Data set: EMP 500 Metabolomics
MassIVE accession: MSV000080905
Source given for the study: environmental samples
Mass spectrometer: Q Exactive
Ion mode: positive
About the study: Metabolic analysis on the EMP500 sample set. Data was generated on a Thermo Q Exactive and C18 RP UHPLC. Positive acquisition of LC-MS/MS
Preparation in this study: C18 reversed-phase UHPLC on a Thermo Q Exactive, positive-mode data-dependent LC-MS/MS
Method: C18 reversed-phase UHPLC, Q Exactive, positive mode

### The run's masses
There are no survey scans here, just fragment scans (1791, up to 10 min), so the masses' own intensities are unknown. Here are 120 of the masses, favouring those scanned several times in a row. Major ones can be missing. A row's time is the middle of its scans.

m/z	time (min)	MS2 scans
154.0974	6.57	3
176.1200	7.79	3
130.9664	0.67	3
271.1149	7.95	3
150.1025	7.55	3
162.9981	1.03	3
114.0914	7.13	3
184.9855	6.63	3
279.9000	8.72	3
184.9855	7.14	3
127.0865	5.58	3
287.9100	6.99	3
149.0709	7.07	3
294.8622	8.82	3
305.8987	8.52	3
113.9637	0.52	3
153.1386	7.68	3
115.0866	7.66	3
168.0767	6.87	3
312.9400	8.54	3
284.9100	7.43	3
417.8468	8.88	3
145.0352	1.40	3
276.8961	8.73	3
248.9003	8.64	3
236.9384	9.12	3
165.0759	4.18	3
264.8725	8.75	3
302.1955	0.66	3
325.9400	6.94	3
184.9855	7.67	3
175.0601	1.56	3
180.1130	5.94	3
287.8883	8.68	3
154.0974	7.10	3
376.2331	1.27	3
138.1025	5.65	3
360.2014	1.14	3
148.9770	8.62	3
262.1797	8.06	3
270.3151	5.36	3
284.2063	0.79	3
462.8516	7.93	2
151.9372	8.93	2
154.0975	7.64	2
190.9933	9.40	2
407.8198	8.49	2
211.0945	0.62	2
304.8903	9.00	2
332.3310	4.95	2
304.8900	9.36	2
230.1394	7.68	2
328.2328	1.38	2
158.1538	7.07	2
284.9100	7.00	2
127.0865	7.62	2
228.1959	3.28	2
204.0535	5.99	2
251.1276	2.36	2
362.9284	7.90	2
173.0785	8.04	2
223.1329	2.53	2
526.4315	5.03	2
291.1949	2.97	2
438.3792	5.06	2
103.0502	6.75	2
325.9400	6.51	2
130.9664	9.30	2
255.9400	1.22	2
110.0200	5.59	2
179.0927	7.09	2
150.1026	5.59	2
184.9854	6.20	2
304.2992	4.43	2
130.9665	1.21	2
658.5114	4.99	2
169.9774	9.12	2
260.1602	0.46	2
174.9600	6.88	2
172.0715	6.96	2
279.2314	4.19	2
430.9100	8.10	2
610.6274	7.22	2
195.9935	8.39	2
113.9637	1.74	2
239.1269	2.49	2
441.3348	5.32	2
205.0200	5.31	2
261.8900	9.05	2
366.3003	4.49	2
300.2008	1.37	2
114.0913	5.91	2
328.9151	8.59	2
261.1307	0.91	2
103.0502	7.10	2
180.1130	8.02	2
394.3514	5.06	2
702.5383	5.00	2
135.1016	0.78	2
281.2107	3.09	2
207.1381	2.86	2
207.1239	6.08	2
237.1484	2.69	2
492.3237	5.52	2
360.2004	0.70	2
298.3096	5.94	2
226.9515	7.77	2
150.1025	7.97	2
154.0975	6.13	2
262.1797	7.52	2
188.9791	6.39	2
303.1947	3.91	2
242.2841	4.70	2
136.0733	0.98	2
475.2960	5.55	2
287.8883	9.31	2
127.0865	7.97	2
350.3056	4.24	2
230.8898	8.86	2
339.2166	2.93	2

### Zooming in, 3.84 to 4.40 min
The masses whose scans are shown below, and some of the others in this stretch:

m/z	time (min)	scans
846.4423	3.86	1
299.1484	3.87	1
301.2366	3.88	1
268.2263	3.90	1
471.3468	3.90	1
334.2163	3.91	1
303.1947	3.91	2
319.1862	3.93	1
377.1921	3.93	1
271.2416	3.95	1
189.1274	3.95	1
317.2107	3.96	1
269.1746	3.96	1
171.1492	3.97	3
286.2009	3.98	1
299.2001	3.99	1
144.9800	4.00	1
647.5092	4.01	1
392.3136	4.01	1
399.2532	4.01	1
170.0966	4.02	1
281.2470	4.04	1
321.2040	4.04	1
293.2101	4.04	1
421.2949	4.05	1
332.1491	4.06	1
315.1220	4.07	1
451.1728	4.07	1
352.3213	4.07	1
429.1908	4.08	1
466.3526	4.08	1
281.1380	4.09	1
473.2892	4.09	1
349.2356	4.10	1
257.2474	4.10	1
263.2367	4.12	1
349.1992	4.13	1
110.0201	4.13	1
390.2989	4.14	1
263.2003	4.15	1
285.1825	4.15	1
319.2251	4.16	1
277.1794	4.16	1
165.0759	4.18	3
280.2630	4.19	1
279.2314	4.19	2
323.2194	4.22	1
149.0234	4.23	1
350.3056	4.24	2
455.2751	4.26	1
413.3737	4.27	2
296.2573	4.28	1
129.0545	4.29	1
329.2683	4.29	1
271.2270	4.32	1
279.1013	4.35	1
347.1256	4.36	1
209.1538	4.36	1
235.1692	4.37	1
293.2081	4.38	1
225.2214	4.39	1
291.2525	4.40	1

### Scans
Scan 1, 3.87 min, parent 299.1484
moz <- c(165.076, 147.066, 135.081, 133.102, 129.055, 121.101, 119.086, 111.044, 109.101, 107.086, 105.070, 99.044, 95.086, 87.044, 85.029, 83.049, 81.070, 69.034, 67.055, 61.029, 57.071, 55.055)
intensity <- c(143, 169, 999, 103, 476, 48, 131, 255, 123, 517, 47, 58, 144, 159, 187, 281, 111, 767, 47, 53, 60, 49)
Likely formula C15H22O6 ([M+H]+, ion C15H23O6+). Estimated probability 0.96.
Annotated peaks: 55.055 C4H7+; 57.071 C4H9+; 61.029 C2H5O2+; 67.055 C5H7+; 69.034 C4H5O+; 81.070 C6H9+; 83.049 C5H7O+; 85.029 C4H5O2+; 87.044 C4H7O2+; 95.086 C7H11+; 99.044 C5H7O2+; 105.070 C8H9+; 107.086 C8H11+; 109.101 C8H13+; 111.044 C6H7O2+; 119.086 C9H11+; 121.101 C9H13+; 129.055 C6H9O3+; 133.102 C10H13+; 135.081 C9H11O+; 147.066 C6H11O4+; 165.076 C6H13O5+
Chance of each structure for C15H22O6 [M+H]+: Cc1ccc(C2OCC(O)C(C(O)C(O)CO)O2)cc1C (0.14); Cc1ccc(C2OC(CO)C(O)C(C(O)CO)O2)cc1C (0.11); Cc1ccc(C2OCC(O)C(C(O)C(O)CO)O2)c(C)c1 (0.05); other (0.70)

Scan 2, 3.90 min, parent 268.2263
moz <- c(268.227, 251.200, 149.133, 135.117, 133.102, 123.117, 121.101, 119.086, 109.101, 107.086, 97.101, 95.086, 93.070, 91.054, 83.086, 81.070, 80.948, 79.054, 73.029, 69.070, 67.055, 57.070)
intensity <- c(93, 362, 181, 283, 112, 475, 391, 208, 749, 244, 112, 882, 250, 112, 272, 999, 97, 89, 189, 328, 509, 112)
Ion formula C16H30NO2+; adduct and structure open. Estimated probability 0.97.
Annotated peaks: 57.070 C4H9+; 67.055 C5H7+; 69.070 C5H9+; 73.029 C3H5O2+; 79.054 C6H7+; 81.070 C6H9+; 83.086 C6H11+; 91.054 C7H7+; 93.070 C7H9+; 95.086 C7H11+; 97.101 C7H13+; 107.086 C8H11+; 109.101 C8H13+; 119.086 C9H11+; 121.101 C9H13+; 123.117 C9H15+; 133.102 C10H13+; 135.117 C10H15+; 149.133 C11H17+; 251.200 C16H27O2+ (NH3 lost); 268.227 C16H30NO2+ precursor

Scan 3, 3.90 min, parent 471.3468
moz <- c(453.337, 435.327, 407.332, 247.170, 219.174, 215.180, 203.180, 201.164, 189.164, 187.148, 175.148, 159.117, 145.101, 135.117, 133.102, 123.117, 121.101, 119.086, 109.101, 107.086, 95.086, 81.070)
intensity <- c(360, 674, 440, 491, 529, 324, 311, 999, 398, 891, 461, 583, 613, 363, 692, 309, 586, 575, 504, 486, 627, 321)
Likely formula C30H46O4 ([M+H]+, ion C30H47O4+). Estimated probability 0.84. Class: Prenol lipids.
Annotated peaks: 81.070 C6H9+; 95.086 C7H11+; 107.086 C8H11+; 109.101 C8H13+; 119.086 C9H11+; 121.101 C9H13+; 123.117 C9H15+; 133.102 C10H13+; 135.117 C10H15+; 145.101 C11H13+; 159.117 C12H15+; 175.148 C13H19+; 187.148 C14H19+; 189.164 C14H21+; 201.164 C15H21+; 203.180 C15H23+; 215.180 C16H23+; 219.174 C15H23O+; 247.170 C16H23O2+; 407.332 C29H43O+ (CH2O2 + H2O lost); 435.327 C30H43O2+ (2 H2O lost); 453.337 C30H45O3+ (H2O lost)

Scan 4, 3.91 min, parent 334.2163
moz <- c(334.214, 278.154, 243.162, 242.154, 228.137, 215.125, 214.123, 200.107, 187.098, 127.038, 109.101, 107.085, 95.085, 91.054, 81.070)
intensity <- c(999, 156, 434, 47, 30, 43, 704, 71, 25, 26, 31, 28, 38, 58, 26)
Precursor loses C4H8 to 278.154. Candidate ion formulas, none certain: C23H28NO+, score 0.86. Under C23H28NO+: assigned ions: 278.154 C19H20NO+, 242.154 C16H20NO+, 214.123 C14H16NO+, 200.107 C13H14NO+, 109.101 C8H13+, 107.085 C8H11+, 95.085 C7H11+, 91.054 C7H7+.

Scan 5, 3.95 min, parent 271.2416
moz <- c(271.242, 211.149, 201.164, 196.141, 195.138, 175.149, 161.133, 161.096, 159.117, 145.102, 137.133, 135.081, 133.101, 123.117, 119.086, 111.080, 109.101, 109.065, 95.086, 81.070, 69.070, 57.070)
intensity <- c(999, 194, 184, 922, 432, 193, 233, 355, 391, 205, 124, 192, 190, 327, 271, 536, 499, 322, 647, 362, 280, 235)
Ion formula C20H31+; adduct and structure open. Another ion of the same compound would help confirm this. Estimated probability 0.94.
Annotated peaks: 57.070 C4H9+; 69.070 C5H9+; 81.070 C6H9+; 95.086 C7H11+; 109.101 C8H13+; 119.086 C9H11+; 123.117 C9H15+; 133.101 C10H13+; 137.133 C10H17+; 145.102 C11H13+; 159.117 C12H15+; 161.133 C12H17+; 175.149 C13H19+ (C7H12 lost); 201.164 C15H21+ (C5H10 lost); 271.242 C20H31+ precursor

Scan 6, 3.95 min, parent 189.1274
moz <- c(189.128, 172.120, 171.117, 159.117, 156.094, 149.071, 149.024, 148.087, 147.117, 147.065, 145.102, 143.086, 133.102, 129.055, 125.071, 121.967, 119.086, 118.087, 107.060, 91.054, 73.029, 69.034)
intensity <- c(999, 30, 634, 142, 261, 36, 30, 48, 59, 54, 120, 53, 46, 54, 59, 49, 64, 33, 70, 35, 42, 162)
Ion formula C13H17O+; adduct and structure open. Estimated probability 0.99.
Annotated peaks: 69.034 C4H5O+; 91.054 C7H7+ (C6H10O lost); 119.086 C9H11+ (C4H6O lost); 133.102 C10H13+ (C3H4O lost); 143.086 C11H11+ (C2H6O lost); 145.102 C11H13+ (C2H4O lost); 147.117 C11H15+ (C2H2O lost); 156.094 C12H12+•; 159.117 C12H15+ (CH2O lost); 171.117 C13H15+ (H2O lost); 189.128 C13H17O+ precursor

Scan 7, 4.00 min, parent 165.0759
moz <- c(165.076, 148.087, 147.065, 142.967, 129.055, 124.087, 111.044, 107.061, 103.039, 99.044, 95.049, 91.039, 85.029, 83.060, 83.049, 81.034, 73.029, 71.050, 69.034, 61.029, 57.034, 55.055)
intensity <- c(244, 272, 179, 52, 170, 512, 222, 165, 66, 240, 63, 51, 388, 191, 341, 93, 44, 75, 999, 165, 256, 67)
Likely formula C6H12O5 ([M+H]+, ion C6H13O5+). Estimated probability 0.91. Class: Organooxygen compounds.
Annotated peaks: 55.055 C4H7+; 57.034 C3H5O+; 61.029 C2H5O2+; 69.034 C4H5O+; 71.050 C4H7O+ (C2H6O4 lost); 73.029 C3H5O2+ (C3H8O3 lost); 81.034 C5H5O+; 83.049 C5H7O+; 85.029 C4H5O2+; 91.039 C3H7O3+ (C3H6O2 lost); 99.044 C5H7O2+; 103.039 C4H7O3+ (C2H6O2 lost); 111.044 C6H7O2+ (3 H2O lost); 129.055 C6H9O3+ (2 H2O lost); 147.065 C6H11O4+ (H2O lost); 165.076 C6H13O5+ precursor
Chance of each structure: 1,5-anhydro-glucitol, OCC1OCC(O)C(O)C1O as [M+H]+ (0.06); 2-[(1R)-1,2-dihydroxyethyl]oxolane-3,4-diol, OCC(O)C1OCC(O)C1O as [M+H]+ (0.05); Mannitol, OCC(O)C(O)C(O)C(O)CO as [M+H-H2O]+ (0.04); Arabino-2-deoxyhexose, OCC1OC(O)CC(O)C1O as [M+H]+ (0.04); other (0.81)

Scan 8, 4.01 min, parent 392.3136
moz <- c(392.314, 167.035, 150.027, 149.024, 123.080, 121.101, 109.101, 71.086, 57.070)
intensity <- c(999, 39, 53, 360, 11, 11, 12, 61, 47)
Ion formula C24H42NO3+; adduct and structure open. Estimated probability 0.94.
Annotated peaks: 57.070 C4H9+; 71.086 C5H11+; 149.024 C8H5O3+; 392.314 C24H42NO3+ precursor

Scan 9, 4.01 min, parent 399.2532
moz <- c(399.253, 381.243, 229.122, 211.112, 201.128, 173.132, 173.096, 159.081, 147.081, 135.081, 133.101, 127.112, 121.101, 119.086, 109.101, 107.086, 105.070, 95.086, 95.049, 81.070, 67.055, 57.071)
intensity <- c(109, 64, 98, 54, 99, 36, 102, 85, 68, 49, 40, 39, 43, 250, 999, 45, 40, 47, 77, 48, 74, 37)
Ion formula C25H35O4+; adduct and structure open. Estimated probability 0.97. Class: Prenol lipids.
Annotated peaks: 67.055 C5H7+; 81.070 C6H9+; 95.049 C6H7O+; 95.086 C7H11+; 105.070 C8H9+; 107.086 C8H11+; 109.101 C8H13+; 119.086 C9H11+; 121.101 C9H13+; 135.081 C9H11O+; 147.081 C10H11O+; 159.081 C11H11O+; 173.096 C12H13O+; 201.128 C14H17O+; 211.112 C15H15O+; 229.122 C15H17O2+; 381.243 C25H33O3+ (H2O lost); 399.253 C25H35O4+ precursor

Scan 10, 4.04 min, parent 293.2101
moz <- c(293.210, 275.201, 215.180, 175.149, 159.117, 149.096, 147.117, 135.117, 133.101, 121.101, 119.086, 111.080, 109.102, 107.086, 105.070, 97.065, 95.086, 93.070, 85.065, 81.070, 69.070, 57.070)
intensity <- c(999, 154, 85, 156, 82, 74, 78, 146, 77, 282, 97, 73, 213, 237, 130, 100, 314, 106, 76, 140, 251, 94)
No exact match. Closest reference: 8-hydroxy-8-(3-octyloxiran-2-yl)octanoic acid, CCCCCCCCC1OC1C(O)CCCCCCC(=O)O ([M+H-H2O]+ 297.2424), shifted by -4.0313 (-H4). Ion formula C18H29O3+. The link is tentative.
Annotated peaks: 57.070 C4H9+; 69.070 C5H9+; 81.070 C6H9+; 85.065 C5H9O+; 93.070 C7H9+; 95.086 C7H11+; 97.065 C6H9O+; 105.070 C8H9+; 107.086 C8H11+; 109.102 C8H13+; 111.080 C7H11O+; 119.086 C9H11+; 121.101 C9H13+; 133.101 C10H13+; 135.117 C10H15+; 147.117 C11H15+; 149.096 C10H13O+; 159.117 C12H15+; 275.201 C18H27O2+ (H2O lost); 293.210 C18H29O3+ precursor

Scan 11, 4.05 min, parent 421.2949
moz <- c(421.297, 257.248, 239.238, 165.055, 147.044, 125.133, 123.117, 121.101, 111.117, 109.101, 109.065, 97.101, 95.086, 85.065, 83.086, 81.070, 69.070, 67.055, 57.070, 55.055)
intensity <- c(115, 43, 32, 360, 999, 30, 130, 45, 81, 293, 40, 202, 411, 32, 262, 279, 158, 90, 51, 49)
Ion formula C25H41O5+; adduct and structure open. Estimated probability 1.00.
Annotated peaks: 55.055 C4H7+; 57.070 C4H9+; 67.055 C5H7+; 69.070 C5H9+; 81.070 C6H9+; 83.086 C6H11+; 95.086 C7H11+; 97.101 C7H13+; 109.065 C7H9O+; 109.101 C8H13+; 111.117 C8H15+; 121.101 C9H13+; 123.117 C9H15+; 147.044 C9H7O2+; 165.055 C9H9O3+; 257.248 C16H33O2+; 421.297 C25H41O5+ precursor

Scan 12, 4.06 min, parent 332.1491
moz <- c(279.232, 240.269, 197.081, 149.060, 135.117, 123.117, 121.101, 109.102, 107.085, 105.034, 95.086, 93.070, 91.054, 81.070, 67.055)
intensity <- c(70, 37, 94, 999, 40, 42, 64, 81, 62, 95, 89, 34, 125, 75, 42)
Likely formula C18H18O5 ([M+NH4]+, ion C18H22NO5+). Estimated probability 0.90.
Annotated peaks: 67.055 C5H7+; 81.070 C6H9+; 91.054 C7H7+; 95.086 C7H11+; 105.034 C7H5O+; 107.085 C8H11+; 109.102 C8H13+; 121.101 C9H13+; 123.117 C9H15+; 149.060 C9H9O2+; 197.081 C10H13O4+
Chance of each structure for C18H18O5 [M+NH4]+: Diethylene glycol dibenzoate, O=C(OCCOCCOC(=O)c1ccccc1)c1ccccc1 (0.30); 2-phenyl-2-[(2-phenyl-1,3-dioxolan-2-yl)oxy]-1,3-dioxolane, c1ccc(C2(OC3(c4ccccc4)OCCO3)OCCO2)cc1 (0.04); other (0.66)

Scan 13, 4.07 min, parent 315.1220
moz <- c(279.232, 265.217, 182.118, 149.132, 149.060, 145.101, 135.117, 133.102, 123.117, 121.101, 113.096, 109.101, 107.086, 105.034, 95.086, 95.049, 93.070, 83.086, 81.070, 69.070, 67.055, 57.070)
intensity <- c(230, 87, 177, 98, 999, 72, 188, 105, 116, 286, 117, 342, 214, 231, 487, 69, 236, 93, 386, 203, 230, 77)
Comes out with scan 12, and the two masses fit one molecule, C18H18O5, as [M+NH4]+ there and [M+H]+ here. [M+H]+ of C18H18O5; best candidate, uncertain: Diethylene glycol dibenzoate, O=C(OCCOCCOC(=O)c1ccccc1)c1ccccc1. Estimated probability 0.63.
Annotated peaks: 57.070 C4H9+; 67.055 C5H7+; 69.070 C5H9+; 81.070 C6H9+; 83.086 C6H11+; 93.070 C7H9+; 95.049 C6H7O+; 95.086 C7H11+; 105.034 C7H5O+; 107.086 C8H11+; 109.101 C8H13+; 113.096 C7H13O+; 121.101 C9H13+; 133.102 C10H13+; 135.117 C10H15+; 145.101 C11H13+; 149.060 C9H9O2+
Chance of each structure for C18H18O5 [M+H]+: Diethylene glycol dibenzoate, O=C(OCCOCCOC(=O)c1ccccc1)c1ccccc1 (0.63); other (0.37)

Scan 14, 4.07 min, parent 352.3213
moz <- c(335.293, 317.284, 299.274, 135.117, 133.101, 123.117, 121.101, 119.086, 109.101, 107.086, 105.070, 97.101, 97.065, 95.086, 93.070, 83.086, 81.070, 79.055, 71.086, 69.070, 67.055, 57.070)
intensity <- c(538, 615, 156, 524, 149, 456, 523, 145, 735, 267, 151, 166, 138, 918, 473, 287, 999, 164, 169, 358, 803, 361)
Likely formula C22H38O2 ([M+NH4]+, ion C22H42NO2+). Estimated probability 0.89. Class: Fatty Acyls.
Annotated peaks: 57.070 C4H9+; 67.055 C5H7+; 69.070 C5H9+; 71.086 C5H11+; 79.055 C6H7+; 81.070 C6H9+; 83.086 C6H11+; 93.070 C7H9+; 95.086 C7H11+; 97.065 C6H9O+; 97.101 C7H13+; 105.070 C8H9+; 107.086 C8H11+; 109.101 C8H13+; 119.086 C9H11+; 121.101 C9H13+; 123.117 C9H15+; 133.101 C10H13+; 135.117 C10H15+; 299.274 C22H35+ (2 H2O + NH3 lost); 317.284 C22H37O+ (H2O + NH3 lost); 335.293 C22H39O2+ (NH3 lost)

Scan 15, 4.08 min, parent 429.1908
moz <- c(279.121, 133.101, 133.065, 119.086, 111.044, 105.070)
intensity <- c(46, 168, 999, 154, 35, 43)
Tentative composition C24H29O7+. Estimated probability 0.88.
Annotated peaks: 105.070 C8H9+; 119.086 C9H11+; 133.065 C9H9O+; 133.101 C10H13+

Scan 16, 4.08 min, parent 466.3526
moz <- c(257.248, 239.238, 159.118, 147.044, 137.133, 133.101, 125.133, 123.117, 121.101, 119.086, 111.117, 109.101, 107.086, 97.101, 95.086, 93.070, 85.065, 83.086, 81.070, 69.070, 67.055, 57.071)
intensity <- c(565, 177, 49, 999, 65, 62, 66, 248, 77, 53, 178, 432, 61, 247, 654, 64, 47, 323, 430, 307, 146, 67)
Likely formula C27H44O5 ([M+NH4]+, ion C27H48NO5+). Estimated probability 0.96.
Annotated peaks: 57.071 C4H9+; 67.055 C5H7+; 69.070 C5H9+; 81.070 C6H9+; 83.086 C6H11+; 85.065 C5H9O+; 93.070 C7H9+; 95.086 C7H11+; 97.101 C7H13+; 107.086 C8H11+; 109.101 C8H13+; 111.117 C8H15+; 119.086 C9H11+; 121.101 C9H13+; 123.117 C9H15+; 125.133 C9H17+; 133.101 C10H13+; 137.133 C10H17+; 147.044 C9H7O2+; 159.118 C12H15+; 239.238 C16H31O+; 257.248 C16H33O2+

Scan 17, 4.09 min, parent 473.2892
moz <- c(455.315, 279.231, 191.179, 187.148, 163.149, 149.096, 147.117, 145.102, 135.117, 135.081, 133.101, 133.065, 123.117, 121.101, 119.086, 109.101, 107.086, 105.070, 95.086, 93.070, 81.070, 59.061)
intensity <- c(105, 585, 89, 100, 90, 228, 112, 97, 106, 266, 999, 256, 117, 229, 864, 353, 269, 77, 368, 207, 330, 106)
Tentative composition C28H41O6+. Another ion of the same compound would help confirm this. Estimated probability 0.78.
Annotated peaks: 81.070 C6H9+; 93.070 C7H9+; 95.086 C7H11+; 105.070 C8H9+; 107.086 C8H11+; 109.101 C8H13+; 119.086 C9H11+; 121.101 C9H13+; 123.117 C9H15+; 133.065 C9H9O+; 133.101 C10H13+; 135.081 C9H11O+; 135.117 C10H15+; 145.102 C11H13+; 147.117 C11H15+; 149.096 C10H13O+; 163.149 C12H19+; 187.148 C14H19+; 191.179 C14H23+; 279.231 C18H31O2+

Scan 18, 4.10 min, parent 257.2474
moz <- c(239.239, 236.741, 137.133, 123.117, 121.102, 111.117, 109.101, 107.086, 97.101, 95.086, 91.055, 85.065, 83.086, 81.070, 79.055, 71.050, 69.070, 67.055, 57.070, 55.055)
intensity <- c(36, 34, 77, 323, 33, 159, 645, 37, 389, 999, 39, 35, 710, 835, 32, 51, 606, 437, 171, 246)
Ion formula C16H33O2+; adduct and structure open. Estimated probability 1.00. Class: Fatty Acyls.
Annotated peaks: 55.055 C4H7+; 57.070 C4H9+; 67.055 C5H7+; 69.070 C5H9+; 71.050 C4H7O+; 81.070 C6H9+; 83.086 C6H11+; 95.086 C7H11+; 97.101 C7H13+; 109.101 C8H13+; 111.117 C8H15+; 123.117 C9H15+; 137.133 C10H17+

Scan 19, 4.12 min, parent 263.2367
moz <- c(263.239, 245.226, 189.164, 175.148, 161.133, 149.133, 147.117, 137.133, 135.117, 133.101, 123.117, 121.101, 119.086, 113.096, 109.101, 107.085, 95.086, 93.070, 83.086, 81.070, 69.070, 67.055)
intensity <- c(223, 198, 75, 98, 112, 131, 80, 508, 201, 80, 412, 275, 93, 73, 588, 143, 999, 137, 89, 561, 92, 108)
Ion formula C18H31O+; adduct and structure open. Estimated probability 0.99. Class: Prenol lipids.
Annotated peaks: 67.055 C5H7+; 69.070 C5H9+; 81.070 C6H9+; 83.086 C6H11+; 93.070 C7H9+; 95.086 C7H11+; 107.085 C8H11+; 109.101 C8H13+; 113.096 C7H13O+; 119.086 C9H11+; 121.101 C9H13+; 123.117 C9H15+; 133.101 C10H13+; 135.117 C10H15+; 137.133 C10H17+; 147.117 C11H15+; 149.133 C11H17+; 161.133 C12H17+; 175.148 C13H19+ (C5H12O lost); 189.164 C14H21+ (C4H10O lost); 245.226 C18H29+ (H2O lost); 263.239 C18H31O+ precursor

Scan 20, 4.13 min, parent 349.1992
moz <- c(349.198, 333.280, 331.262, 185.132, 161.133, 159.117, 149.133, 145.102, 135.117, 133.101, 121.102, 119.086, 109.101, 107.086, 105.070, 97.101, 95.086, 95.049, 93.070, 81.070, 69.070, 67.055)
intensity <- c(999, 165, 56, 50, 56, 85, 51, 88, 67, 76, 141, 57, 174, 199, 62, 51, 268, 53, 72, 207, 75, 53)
C18H30NaO5+ fits the precursor's mass; [M+Na]+ of C18H30O5. Structure not assigned.
Annotated peaks: 67.055 C5H7+; 69.070 C5H9+; 81.070 C6H9+; 93.070 C7H9+; 95.049 C6H7O+; 95.086 C7H11+; 97.101 C7H13+; 105.070 C8H9+; 107.086 C8H11+; 109.101 C8H13+; 119.086 C9H11+; 121.102 C9H13+; 133.101 C10H13+; 135.117 C10H15+; 145.102 C11H13+; 149.133 C11H17+; 159.117 C12H15+; 161.133 C12H17+; 185.132 C14H17+; 349.198 C18H30NaO5+ precursor

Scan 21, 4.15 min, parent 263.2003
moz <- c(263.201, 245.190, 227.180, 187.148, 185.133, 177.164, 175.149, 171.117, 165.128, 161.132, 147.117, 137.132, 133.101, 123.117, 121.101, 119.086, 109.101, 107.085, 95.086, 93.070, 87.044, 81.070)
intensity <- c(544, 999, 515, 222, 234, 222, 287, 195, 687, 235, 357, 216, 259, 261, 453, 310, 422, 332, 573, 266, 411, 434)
Ion formula C17H27O2+; adduct and structure open. Estimated probability 1.00.
Annotated peaks: 81.070 C6H9+; 87.044 C4H7O2+; 93.070 C7H9+; 95.086 C7H11+; 107.085 C8H11+; 109.101 C8H13+; 119.086 C9H11+; 121.101 C9H13+; 123.117 C9H15+; 133.101 C10H13+; 137.132 C10H17+; 147.117 C11H15+; 161.132 C12H17+; 165.128 C11H17O+ (C6H10O lost); 175.149 C13H19+ (C4H8O2 lost); 177.164 C13H21+ (C4H6O2 lost); 185.133 C14H17+; 187.148 C14H19+ (C3H8O2 lost); 227.180 C17H23+ (2 H2O lost); 245.190 C17H25O+ (H2O lost); 263.201 C17H27O2+ precursor

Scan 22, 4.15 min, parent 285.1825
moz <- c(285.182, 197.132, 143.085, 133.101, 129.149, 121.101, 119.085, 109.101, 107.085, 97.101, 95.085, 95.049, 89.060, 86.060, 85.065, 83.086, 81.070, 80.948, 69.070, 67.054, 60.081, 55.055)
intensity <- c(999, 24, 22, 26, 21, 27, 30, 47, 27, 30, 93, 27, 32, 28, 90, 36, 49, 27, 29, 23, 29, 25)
Ion formula C17H26NaO2+; adduct and structure open. Another ion of the same compound would help confirm this. Estimated probability 0.98.
Annotated peaks: 55.055 C4H7+; 67.054 C5H7+; 69.070 C5H9+; 81.070 C6H9+; 83.086 C6H11+; 85.065 C5H9O+; 95.049 C6H7O+; 95.085 C7H11+; 97.101 C7H13+; 107.085 C8H11+; 109.101 C8H13+; 119.085 C9H11+; 121.101 C9H13+; 133.101 C10H13+; 143.085 C11H11+; 197.132 C15H17+; 285.182 C17H26NaO2+ precursor

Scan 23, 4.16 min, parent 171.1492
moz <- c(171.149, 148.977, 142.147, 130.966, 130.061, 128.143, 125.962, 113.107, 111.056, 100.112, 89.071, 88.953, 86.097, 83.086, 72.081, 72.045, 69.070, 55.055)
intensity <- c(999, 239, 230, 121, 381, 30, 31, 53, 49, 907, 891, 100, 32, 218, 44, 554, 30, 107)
Likely formula C9H18N2O ([M+H]+, ion C9H19N2O+). Estimated probability 0.91.
Annotated peaks: 55.055 C4H7+; 72.045 C3H6NO+ (C6H13N lost); 72.081 C4H10N+ (C5H9NO lost); 83.086 C6H11+ (C3H8N2O lost); 89.071 C3H9N2O+ (C6H10 lost); 100.112 C6H14N+ (C3H5NO lost); 113.107 C6H13N2+ (C3H6O lost); 171.149 C9H19N2O+ precursor

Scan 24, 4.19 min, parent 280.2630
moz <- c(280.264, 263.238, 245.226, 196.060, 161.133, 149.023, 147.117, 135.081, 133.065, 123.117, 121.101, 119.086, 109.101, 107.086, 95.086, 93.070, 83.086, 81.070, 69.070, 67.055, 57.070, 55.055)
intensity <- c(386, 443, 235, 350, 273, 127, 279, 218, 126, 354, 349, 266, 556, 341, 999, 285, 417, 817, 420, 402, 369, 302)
Tentatively the lipid FA 18:2 amide (C18H33NO, [M+H]+). Estimated probability 0.65.
Annotated peaks: 55.055 C4H7+; 57.070 C4H9+; 67.055 C5H7+; 69.070 C5H9+; 81.070 C6H9+; 83.086 C6H11+; 93.070 C7H9+; 95.086 C7H11+; 107.086 C8H11+; 109.101 C8H13+; 119.086 C9H11+; 121.101 C9H13+; 123.117 C9H15+; 135.081 C9H11O+; 147.117 C11H15+; 245.226 C18H29+ (H2O + NH3 lost); 263.238 C18H31O+ (NH3 lost); 280.264 C18H34NO+ precursor

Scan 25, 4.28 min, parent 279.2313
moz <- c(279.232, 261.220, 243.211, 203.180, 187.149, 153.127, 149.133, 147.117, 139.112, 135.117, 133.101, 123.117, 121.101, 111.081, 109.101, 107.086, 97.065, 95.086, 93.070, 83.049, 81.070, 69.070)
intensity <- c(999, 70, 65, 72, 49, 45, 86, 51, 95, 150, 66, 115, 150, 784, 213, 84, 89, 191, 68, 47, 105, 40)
Ion formula C18H31O2+; adduct and structure open. Estimated probability 1.00. Class: Fatty Acyls.
Annotated peaks: 69.070 C5H9+; 81.070 C6H9+; 83.049 C5H7O+; 93.070 C7H9+; 95.086 C7H11+; 97.065 C6H9O+; 107.086 C8H11+; 109.101 C8H13+; 111.081 C7H11O+; 121.101 C9H13+; 123.117 C9H15+; 133.101 C10H13+; 135.117 C10H15+; 139.112 C9H15O+; 147.117 C11H15+; 149.133 C11H17+; 153.127 C10H17O+; 203.180 C15H23+ (C3H8O2 lost); 243.211 C18H27+ (2 H2O lost); 279.232 C18H31O2+ precursor

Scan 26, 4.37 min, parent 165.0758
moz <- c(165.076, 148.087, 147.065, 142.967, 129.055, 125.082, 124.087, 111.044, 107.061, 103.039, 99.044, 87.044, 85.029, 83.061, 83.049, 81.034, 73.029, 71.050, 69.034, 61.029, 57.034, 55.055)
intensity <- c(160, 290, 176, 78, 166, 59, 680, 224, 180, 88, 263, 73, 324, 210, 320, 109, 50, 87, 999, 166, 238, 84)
Likely formula C6H12O5 ([M+H]+, ion C6H13O5+). Estimated probability 0.91. Class: Organooxygen compounds.
Annotated peaks: 55.055 C4H7+; 57.034 C3H5O+; 61.029 C2H5O2+; 69.034 C4H5O+; 71.050 C4H7O+ (C2H6O4 lost); 73.029 C3H5O2+ (C3H8O3 lost); 81.034 C5H5O+; 83.049 C5H7O+; 85.029 C4H5O2+; 87.044 C4H7O2+ (C2H6O3 lost); 99.044 C5H7O2+; 103.039 C4H7O3+ (C2H6O2 lost); 111.044 C6H7O2+ (3 H2O lost); 129.055 C6H9O3+ (2 H2O lost); 147.065 C6H11O4+ (H2O lost); 165.076 C6H13O5+ precursor
Chance of each structure: 1,5-anhydro-glucitol, OCC1OCC(O)C(O)C1O as [M+H]+ (0.06); 2-[(1R)-1,2-dihydroxyethyl]oxolane-3,4-diol, OCC(O)C1OCC(O)C1O as [M+H]+ (0.05); Mannitol, OCC(O)C(O)C(O)C(O)CO as [M+H-H2O]+ (0.04); Arabino-2-deoxyhexose, OCC1OC(O)CC(O)C1O as [M+H]+ (0.04); other (0.81)

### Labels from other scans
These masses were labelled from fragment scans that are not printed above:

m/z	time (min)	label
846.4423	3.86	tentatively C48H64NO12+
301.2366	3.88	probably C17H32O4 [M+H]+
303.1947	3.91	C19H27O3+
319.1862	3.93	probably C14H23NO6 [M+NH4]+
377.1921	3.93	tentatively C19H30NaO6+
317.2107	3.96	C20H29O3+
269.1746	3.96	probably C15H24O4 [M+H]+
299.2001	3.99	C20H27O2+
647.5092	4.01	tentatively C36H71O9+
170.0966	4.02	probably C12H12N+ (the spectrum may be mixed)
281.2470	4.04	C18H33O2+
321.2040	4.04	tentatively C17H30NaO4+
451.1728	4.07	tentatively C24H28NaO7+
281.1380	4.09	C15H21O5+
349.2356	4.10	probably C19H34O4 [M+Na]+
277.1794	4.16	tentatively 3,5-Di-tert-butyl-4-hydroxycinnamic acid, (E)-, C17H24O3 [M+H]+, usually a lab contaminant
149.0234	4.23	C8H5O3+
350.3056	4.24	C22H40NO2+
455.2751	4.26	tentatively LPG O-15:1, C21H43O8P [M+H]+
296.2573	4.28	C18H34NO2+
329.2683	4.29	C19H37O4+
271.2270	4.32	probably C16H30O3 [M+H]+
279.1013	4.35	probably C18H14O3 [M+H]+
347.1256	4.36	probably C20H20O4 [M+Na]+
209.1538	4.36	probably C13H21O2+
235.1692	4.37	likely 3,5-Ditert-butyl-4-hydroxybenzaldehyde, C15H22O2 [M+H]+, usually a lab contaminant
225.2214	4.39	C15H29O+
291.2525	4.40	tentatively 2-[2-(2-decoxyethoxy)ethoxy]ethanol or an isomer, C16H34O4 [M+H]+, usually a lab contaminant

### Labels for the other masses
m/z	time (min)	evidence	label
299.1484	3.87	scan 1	probably C15H22O6 [M+H]+
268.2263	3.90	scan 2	C16H30NO2+
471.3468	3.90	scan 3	probably C30H46O4 [M+H]+
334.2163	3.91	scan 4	not assigned
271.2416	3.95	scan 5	probably C20H31+
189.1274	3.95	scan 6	C13H17O+
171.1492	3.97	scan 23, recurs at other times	probably C9H18N2O [M+H]+ (perhaps background, or a peak's tail)
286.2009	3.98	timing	probably [M+NH4]+ of the molecule that gives 269.1746 (C15H24O4)
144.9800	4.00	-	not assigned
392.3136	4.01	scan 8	C24H42NO3+
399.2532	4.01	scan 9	C25H35O4+
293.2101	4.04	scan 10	C18H29O3+
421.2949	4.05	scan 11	C25H41O5+
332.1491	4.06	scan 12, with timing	probably [M+NH4]+ of the molecule that gives 315.1220 (tentatively Diethylene glycol dibenzoate), usually a lab contaminant
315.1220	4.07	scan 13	tentatively Diethylene glycol dibenzoate, C18H18O5 [M+H]+, usually a lab contaminant
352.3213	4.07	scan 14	probably C22H38O2 [M+NH4]+
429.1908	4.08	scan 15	tentatively C24H29O7+
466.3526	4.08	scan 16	probably C27H44O5 [M+NH4]+
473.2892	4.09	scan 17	tentatively C28H41O6+
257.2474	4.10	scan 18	C16H33O2+
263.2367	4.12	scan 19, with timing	probably [M+H-NH3]+ of the molecule that gives 280.2630 (tentatively FA 18:2 amide)
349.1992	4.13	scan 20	probably C18H30O5 [M+Na]+
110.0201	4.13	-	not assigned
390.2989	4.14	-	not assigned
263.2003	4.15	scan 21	C17H27O2+
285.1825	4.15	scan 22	probably C17H26NaO2+
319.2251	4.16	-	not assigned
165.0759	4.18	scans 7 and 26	probably C6H12O5 [M+H]+
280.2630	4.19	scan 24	tentatively FA 18:2 amide, C18H33NO [M+H]+
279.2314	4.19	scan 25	C18H31O2+
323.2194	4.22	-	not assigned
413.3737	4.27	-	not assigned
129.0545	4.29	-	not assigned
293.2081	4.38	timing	probably [M+Na]+ of the molecule that gives 271.2270 (C16H30O3)

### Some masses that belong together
- At 3.96 min, 2 masses probably come from one molecule, C15H24O4: 269.1746 [M+H]+ and 286.2009 [M+NH4]+.
- At 4.07 min, 2 masses probably come from one molecule, tentatively Diethylene glycol dibenzoate (C18H18O5), usually a lab contaminant: 315.1220 [M+H]+ and 332.1491 [M+NH4]+.
- At 4.19 min, 2 masses probably come from one molecule, tentatively FA 18:2 amide (C18H33NO): 280.2630 [M+H]+ and 263.2367 [M+H-NH3]+.
- At 4.32 min, 2 masses probably come from one molecule, C16H30O3: 271.2270 [M+H]+ and 293.2081 [M+Na]+.